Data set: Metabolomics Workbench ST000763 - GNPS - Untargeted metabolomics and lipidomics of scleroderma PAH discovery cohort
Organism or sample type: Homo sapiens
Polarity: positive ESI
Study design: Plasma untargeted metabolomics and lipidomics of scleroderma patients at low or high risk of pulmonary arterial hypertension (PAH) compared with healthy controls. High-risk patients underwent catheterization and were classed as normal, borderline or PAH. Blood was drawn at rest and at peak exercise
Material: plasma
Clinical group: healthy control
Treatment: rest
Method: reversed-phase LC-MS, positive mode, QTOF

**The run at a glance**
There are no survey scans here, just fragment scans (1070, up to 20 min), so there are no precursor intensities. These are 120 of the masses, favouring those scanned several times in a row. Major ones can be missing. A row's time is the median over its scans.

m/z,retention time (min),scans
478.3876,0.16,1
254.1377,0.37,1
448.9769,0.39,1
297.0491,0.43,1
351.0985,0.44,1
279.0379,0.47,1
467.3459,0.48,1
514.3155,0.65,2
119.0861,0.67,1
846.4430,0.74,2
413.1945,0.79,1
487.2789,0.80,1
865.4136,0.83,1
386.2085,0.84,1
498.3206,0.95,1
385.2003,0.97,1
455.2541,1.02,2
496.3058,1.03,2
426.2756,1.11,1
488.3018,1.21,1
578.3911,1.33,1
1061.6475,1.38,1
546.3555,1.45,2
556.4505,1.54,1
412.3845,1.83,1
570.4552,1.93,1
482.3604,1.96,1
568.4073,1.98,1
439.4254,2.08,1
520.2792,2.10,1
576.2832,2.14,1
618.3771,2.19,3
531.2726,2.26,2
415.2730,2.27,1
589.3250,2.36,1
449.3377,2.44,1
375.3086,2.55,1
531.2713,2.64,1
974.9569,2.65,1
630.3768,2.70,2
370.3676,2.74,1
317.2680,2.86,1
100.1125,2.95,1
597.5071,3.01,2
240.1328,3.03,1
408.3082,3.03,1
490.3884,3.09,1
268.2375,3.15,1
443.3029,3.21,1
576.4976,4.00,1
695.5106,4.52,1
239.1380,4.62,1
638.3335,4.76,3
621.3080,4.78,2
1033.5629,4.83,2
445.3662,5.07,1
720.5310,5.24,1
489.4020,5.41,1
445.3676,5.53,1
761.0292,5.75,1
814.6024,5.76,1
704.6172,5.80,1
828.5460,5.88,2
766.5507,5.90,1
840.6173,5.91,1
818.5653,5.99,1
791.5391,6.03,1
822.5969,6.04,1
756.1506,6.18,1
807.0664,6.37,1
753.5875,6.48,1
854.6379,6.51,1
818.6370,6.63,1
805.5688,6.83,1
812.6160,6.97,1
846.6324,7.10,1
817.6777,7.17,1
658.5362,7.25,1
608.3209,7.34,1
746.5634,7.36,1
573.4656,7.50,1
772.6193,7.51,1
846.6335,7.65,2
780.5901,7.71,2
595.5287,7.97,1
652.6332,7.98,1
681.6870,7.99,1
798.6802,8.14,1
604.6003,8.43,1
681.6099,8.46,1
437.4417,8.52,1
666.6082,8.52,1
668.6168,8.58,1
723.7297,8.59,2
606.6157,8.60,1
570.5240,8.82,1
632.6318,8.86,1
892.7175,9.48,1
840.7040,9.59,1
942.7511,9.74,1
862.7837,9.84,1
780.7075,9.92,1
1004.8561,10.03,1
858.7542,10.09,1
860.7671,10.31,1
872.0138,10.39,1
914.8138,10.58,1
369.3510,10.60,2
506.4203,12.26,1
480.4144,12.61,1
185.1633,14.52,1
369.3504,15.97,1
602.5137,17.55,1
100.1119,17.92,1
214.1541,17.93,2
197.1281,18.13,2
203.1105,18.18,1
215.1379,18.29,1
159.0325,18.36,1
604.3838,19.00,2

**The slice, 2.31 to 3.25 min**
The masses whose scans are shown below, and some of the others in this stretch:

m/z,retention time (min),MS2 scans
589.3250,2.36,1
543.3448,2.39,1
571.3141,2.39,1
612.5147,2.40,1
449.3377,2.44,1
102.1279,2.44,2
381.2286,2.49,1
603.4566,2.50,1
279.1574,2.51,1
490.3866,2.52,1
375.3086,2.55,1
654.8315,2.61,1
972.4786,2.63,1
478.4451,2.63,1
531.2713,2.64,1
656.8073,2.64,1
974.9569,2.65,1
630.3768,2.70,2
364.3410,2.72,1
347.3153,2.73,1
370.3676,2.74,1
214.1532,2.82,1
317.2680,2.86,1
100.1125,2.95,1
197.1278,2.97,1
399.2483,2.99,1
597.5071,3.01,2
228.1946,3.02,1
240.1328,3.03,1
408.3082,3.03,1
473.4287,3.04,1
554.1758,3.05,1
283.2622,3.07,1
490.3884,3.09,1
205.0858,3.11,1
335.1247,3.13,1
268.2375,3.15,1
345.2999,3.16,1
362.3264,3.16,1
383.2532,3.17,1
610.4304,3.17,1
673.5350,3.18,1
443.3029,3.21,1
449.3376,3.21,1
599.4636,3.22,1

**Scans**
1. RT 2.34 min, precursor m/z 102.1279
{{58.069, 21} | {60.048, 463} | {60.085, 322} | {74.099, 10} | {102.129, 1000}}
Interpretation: Ion formula probably C6H16N+.

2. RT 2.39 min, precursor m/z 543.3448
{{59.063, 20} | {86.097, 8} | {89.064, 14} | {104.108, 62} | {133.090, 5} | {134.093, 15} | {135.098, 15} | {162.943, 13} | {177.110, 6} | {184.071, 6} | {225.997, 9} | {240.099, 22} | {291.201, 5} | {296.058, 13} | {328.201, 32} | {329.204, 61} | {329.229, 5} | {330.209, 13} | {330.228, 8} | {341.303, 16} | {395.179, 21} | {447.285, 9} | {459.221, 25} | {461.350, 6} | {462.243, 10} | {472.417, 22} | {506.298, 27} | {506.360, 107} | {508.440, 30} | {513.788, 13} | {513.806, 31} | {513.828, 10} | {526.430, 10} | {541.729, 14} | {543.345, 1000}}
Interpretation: Fragments with one fitting formula: 104.108 C5H14NO+, 86.097 C5H12N+. Commonly read as 104.108 (choline), though other structures fit.

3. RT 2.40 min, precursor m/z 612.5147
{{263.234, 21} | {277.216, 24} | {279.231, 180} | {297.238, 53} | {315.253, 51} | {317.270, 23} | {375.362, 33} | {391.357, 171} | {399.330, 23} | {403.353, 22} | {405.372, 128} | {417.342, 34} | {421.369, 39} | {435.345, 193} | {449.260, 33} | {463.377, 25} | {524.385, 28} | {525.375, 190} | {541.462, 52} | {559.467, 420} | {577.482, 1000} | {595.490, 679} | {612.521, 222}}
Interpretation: C36H70NO6+; most likely C36H66O6 as [M+NH4]+. No structure assigned.
Assigned peaks:
279.231 C18H31O2+
315.253 C18H35O4+
391.357 C26H47O2+
405.372 C27H49O2+
541.462 C36H61O3+
577.482 C36H65O5+ (loss of H2O + NH3)
595.490 C36H67O6+ (loss of NH3)
612.521 C36H70NO6+ (precursor)

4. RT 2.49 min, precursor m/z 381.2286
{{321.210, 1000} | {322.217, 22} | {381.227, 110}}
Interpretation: Mass differences fit C2H4O2 to 321.210. Tentative formulas, best first: C22H29N4O2+, score 0.28.

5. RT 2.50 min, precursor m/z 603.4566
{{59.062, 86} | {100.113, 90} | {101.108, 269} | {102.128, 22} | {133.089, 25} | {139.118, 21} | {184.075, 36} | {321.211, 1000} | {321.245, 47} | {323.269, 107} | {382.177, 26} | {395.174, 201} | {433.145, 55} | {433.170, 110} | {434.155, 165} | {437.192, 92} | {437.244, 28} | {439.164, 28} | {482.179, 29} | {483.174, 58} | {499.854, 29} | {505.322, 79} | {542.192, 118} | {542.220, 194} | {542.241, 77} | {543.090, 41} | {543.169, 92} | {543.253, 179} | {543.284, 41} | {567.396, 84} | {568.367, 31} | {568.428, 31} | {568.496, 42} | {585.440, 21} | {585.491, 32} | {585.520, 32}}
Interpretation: Fragments with one fitting formula: 101.108 C5H13N2+, 100.113 C6H14N+, 59.062 C2H7N2+.

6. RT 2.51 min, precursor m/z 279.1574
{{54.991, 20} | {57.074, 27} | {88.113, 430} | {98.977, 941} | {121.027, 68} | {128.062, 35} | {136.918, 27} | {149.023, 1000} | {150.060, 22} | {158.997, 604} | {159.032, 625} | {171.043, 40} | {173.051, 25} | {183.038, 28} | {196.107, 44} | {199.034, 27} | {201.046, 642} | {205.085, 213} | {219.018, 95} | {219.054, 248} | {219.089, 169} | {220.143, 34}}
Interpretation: Reads as calcium adduct ion (CaC10H27N2O4+).

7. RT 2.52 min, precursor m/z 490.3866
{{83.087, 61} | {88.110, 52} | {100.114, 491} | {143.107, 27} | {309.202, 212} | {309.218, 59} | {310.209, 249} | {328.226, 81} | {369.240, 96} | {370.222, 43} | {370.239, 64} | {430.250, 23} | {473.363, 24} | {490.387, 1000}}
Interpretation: Ion formula C30H52NO4+; adduct and structure open. This scan alone may not settle the call.

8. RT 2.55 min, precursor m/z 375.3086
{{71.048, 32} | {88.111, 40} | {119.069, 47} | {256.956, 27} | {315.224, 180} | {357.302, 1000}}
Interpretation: C21H43O5+; most likely C21H42O5 as [M+H]+. No structure assigned.
Assigned peaks:
119.069 C5H11O3+
357.302 C21H41O4+ (loss of H2O)
Candidates for C21H42O5 [M+H]+, with the chance of each:
[3-hydroxy-2,2-bis(hydroxymethyl)propyl] hexadecanoate, CCCCCCCCCCCCCCCC(=O)OCC(CO)(CO)CO (0.20)
not listed (0.80)

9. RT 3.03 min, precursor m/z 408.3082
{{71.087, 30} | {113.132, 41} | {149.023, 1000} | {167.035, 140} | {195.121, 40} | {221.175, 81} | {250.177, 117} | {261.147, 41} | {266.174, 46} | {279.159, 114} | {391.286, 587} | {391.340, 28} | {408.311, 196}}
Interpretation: C24H42NO4+; most likely C24H38O4 as [M+NH4]+. No structure assigned.
Assigned peaks:
113.132 C8H17+
149.023 C8H5O3+
167.035 C8H7O4+
221.175 C11H25O4+
266.174 C15H24NO3+
279.159 C16H23O4+
391.286 C24H39O4+ (loss of NH3)
408.311 C24H42NO4+ (precursor)

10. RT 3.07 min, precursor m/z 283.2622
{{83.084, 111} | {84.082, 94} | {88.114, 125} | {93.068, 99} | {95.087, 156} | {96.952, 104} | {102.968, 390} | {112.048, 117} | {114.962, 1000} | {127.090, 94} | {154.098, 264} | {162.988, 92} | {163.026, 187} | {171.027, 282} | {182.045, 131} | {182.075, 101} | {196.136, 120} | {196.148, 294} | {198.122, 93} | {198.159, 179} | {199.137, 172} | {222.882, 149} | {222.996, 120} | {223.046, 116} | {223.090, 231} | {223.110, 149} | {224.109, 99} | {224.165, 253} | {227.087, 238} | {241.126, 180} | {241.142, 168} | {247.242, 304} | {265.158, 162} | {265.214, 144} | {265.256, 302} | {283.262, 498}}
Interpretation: Ion formula probably C18H35O2+.

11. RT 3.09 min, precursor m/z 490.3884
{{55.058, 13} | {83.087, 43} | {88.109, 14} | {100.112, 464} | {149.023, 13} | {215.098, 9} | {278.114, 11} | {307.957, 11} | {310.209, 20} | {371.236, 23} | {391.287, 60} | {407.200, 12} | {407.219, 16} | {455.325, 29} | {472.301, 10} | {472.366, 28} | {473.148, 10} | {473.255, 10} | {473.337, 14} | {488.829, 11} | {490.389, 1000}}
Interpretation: C30H52NO4+; most likely C30H51NO4 as [M+H]+. No structure assigned. This scan alone may not settle the call.
Assigned peaks:
100.112 C6H14N+
490.389 C30H52NO4+ (precursor)

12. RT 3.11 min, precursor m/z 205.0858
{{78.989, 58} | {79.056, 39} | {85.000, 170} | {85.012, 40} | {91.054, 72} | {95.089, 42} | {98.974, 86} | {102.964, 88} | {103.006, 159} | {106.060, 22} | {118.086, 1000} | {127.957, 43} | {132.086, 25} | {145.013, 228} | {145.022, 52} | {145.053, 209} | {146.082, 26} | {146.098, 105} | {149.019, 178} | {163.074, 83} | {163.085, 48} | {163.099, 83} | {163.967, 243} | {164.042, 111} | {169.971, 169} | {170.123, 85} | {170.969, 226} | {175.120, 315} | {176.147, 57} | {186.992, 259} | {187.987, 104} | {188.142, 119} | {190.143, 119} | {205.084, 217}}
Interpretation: Ion formula probably C12H13O3+. The call may need more than this one scan. Some main peaks are unassigned, so the spectrum may be mixed.

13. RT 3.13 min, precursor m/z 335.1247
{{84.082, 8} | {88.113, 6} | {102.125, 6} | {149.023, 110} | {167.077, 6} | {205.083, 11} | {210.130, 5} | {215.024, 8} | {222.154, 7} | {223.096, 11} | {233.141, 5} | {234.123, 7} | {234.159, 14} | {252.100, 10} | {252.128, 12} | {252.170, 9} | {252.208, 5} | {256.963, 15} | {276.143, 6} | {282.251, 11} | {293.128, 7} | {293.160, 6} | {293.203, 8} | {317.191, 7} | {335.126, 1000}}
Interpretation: [M+Na]+ of C19H20O4; probably Benzyl butyl phthalate, CCCCOC(=O)c1ccccc1C(=O)OCc1ccccc1 or a near isomer. Likely class: Benzene and substituted derivatives. This ion alone may not settle the call.
Assigned peaks:
149.023 C8H5O3+
205.083 C10H14NaO3+
223.096 C12H15O4+
335.126 C19H20NaO4+ (precursor)

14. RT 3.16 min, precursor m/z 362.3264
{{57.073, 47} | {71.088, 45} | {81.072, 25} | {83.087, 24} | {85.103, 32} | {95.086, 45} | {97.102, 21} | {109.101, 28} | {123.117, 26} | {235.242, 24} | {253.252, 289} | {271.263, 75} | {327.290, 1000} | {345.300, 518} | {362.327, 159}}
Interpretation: Probably MG 17:0, C20H40O4, as [M+NH4]+.
Assigned peaks:
95.086 C7H11+
253.252 C17H33O+
271.263 C17H35O2+ (loss of C3H9NO2)
327.290 C20H39O3+ (loss of H2O + NH3)
345.300 C20H41O4+ (loss of NH3)
362.327 C20H44NO4+ (precursor)

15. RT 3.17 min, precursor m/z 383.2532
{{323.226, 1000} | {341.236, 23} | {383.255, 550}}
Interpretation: Appears at about the same time as scan 14, and together they fit one molecule, C20H40O4, as [M+NH4]+ there and [M+K]+ here. The ion is then C20H40KO4+.

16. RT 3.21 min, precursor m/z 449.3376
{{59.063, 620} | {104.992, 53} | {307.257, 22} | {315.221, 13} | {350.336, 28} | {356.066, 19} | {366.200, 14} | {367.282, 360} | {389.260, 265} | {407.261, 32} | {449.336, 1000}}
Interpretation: Ion formula probably C26H45N2O4+. This ion alone may not settle the call.

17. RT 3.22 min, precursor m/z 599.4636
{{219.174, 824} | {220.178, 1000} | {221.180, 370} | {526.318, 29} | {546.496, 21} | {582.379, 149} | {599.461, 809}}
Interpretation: Ion formula probably C36H64NaO5+. This ion alone may not settle the call.

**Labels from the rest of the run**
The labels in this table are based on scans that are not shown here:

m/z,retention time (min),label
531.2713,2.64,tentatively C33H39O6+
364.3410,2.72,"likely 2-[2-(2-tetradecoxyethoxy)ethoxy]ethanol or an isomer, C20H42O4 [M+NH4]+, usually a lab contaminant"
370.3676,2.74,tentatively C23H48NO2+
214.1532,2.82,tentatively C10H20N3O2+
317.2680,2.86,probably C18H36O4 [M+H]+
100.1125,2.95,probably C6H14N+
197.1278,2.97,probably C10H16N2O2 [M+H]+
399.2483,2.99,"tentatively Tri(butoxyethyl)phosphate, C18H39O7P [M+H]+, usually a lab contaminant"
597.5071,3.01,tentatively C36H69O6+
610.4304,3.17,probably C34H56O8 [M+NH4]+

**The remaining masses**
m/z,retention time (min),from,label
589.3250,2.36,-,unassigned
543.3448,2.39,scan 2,unassigned
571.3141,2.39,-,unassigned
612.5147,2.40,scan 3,probably C36H66O6 [M+NH4]+
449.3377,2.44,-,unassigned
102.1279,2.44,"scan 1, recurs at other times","tentatively C6H16N+ (perhaps background, or a peak's tail)"
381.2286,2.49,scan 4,unassigned
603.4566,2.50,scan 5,unassigned
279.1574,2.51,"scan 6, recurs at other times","probably a calcium adduct ion (perhaps background, or a peak's tail)"
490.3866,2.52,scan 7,probably C30H52NO4+
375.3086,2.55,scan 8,probably C21H42O5 [M+H]+
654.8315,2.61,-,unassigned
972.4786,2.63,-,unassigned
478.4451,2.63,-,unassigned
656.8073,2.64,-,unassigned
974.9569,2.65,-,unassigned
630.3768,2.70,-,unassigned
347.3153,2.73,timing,"probably [M+H]+ of the molecule that gives 364.3410 (likely 2-[2-(2-tetradecoxyethoxy)ethoxy]ethanol or an isomer), usually a lab contaminant"
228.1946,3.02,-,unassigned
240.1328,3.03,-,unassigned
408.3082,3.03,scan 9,probably C24H38O4 [M+NH4]+
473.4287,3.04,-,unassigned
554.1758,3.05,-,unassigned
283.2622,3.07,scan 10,tentatively C18H35O2+
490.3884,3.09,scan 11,probably C30H51NO4 [M+H]+
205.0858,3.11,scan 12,tentatively C12H13O3+ (the spectrum may be mixed)
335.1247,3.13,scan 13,"likely Benzyl butyl phthalate or an isomer, C19H20O4 [M+Na]+, usually a lab contaminant"
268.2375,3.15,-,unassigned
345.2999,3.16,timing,probably [M+H]+ of the molecule that gives 362.3264 (likely MG 17:0)
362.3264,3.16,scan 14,"likely MG 17:0, C20H40O4 [M+NH4]+"
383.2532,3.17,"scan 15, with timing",probably [M+K]+ of the molecule that gives 362.3264 (likely MG 17:0)
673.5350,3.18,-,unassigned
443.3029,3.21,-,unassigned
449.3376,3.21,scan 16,tentatively C26H45N2O4+
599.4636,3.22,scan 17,tentatively C36H64NaO5+

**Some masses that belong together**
- At 2.72 min, 2 masses probably come from one molecule, likely 2-[2-(2-tetradecoxyethoxy)ethoxy]ethanol or an isomer (C20H42O4), usually a lab contaminant: 364.3410 [M+NH4]+ and 347.3153 [M+H]+.
- At 3.16 min, 3 masses probably come from one molecule, likely MG 17:0 (C20H40O4): 362.3264 [M+NH4]+, 345.2999 [M+H]+ and 383.2532 [M+K]+.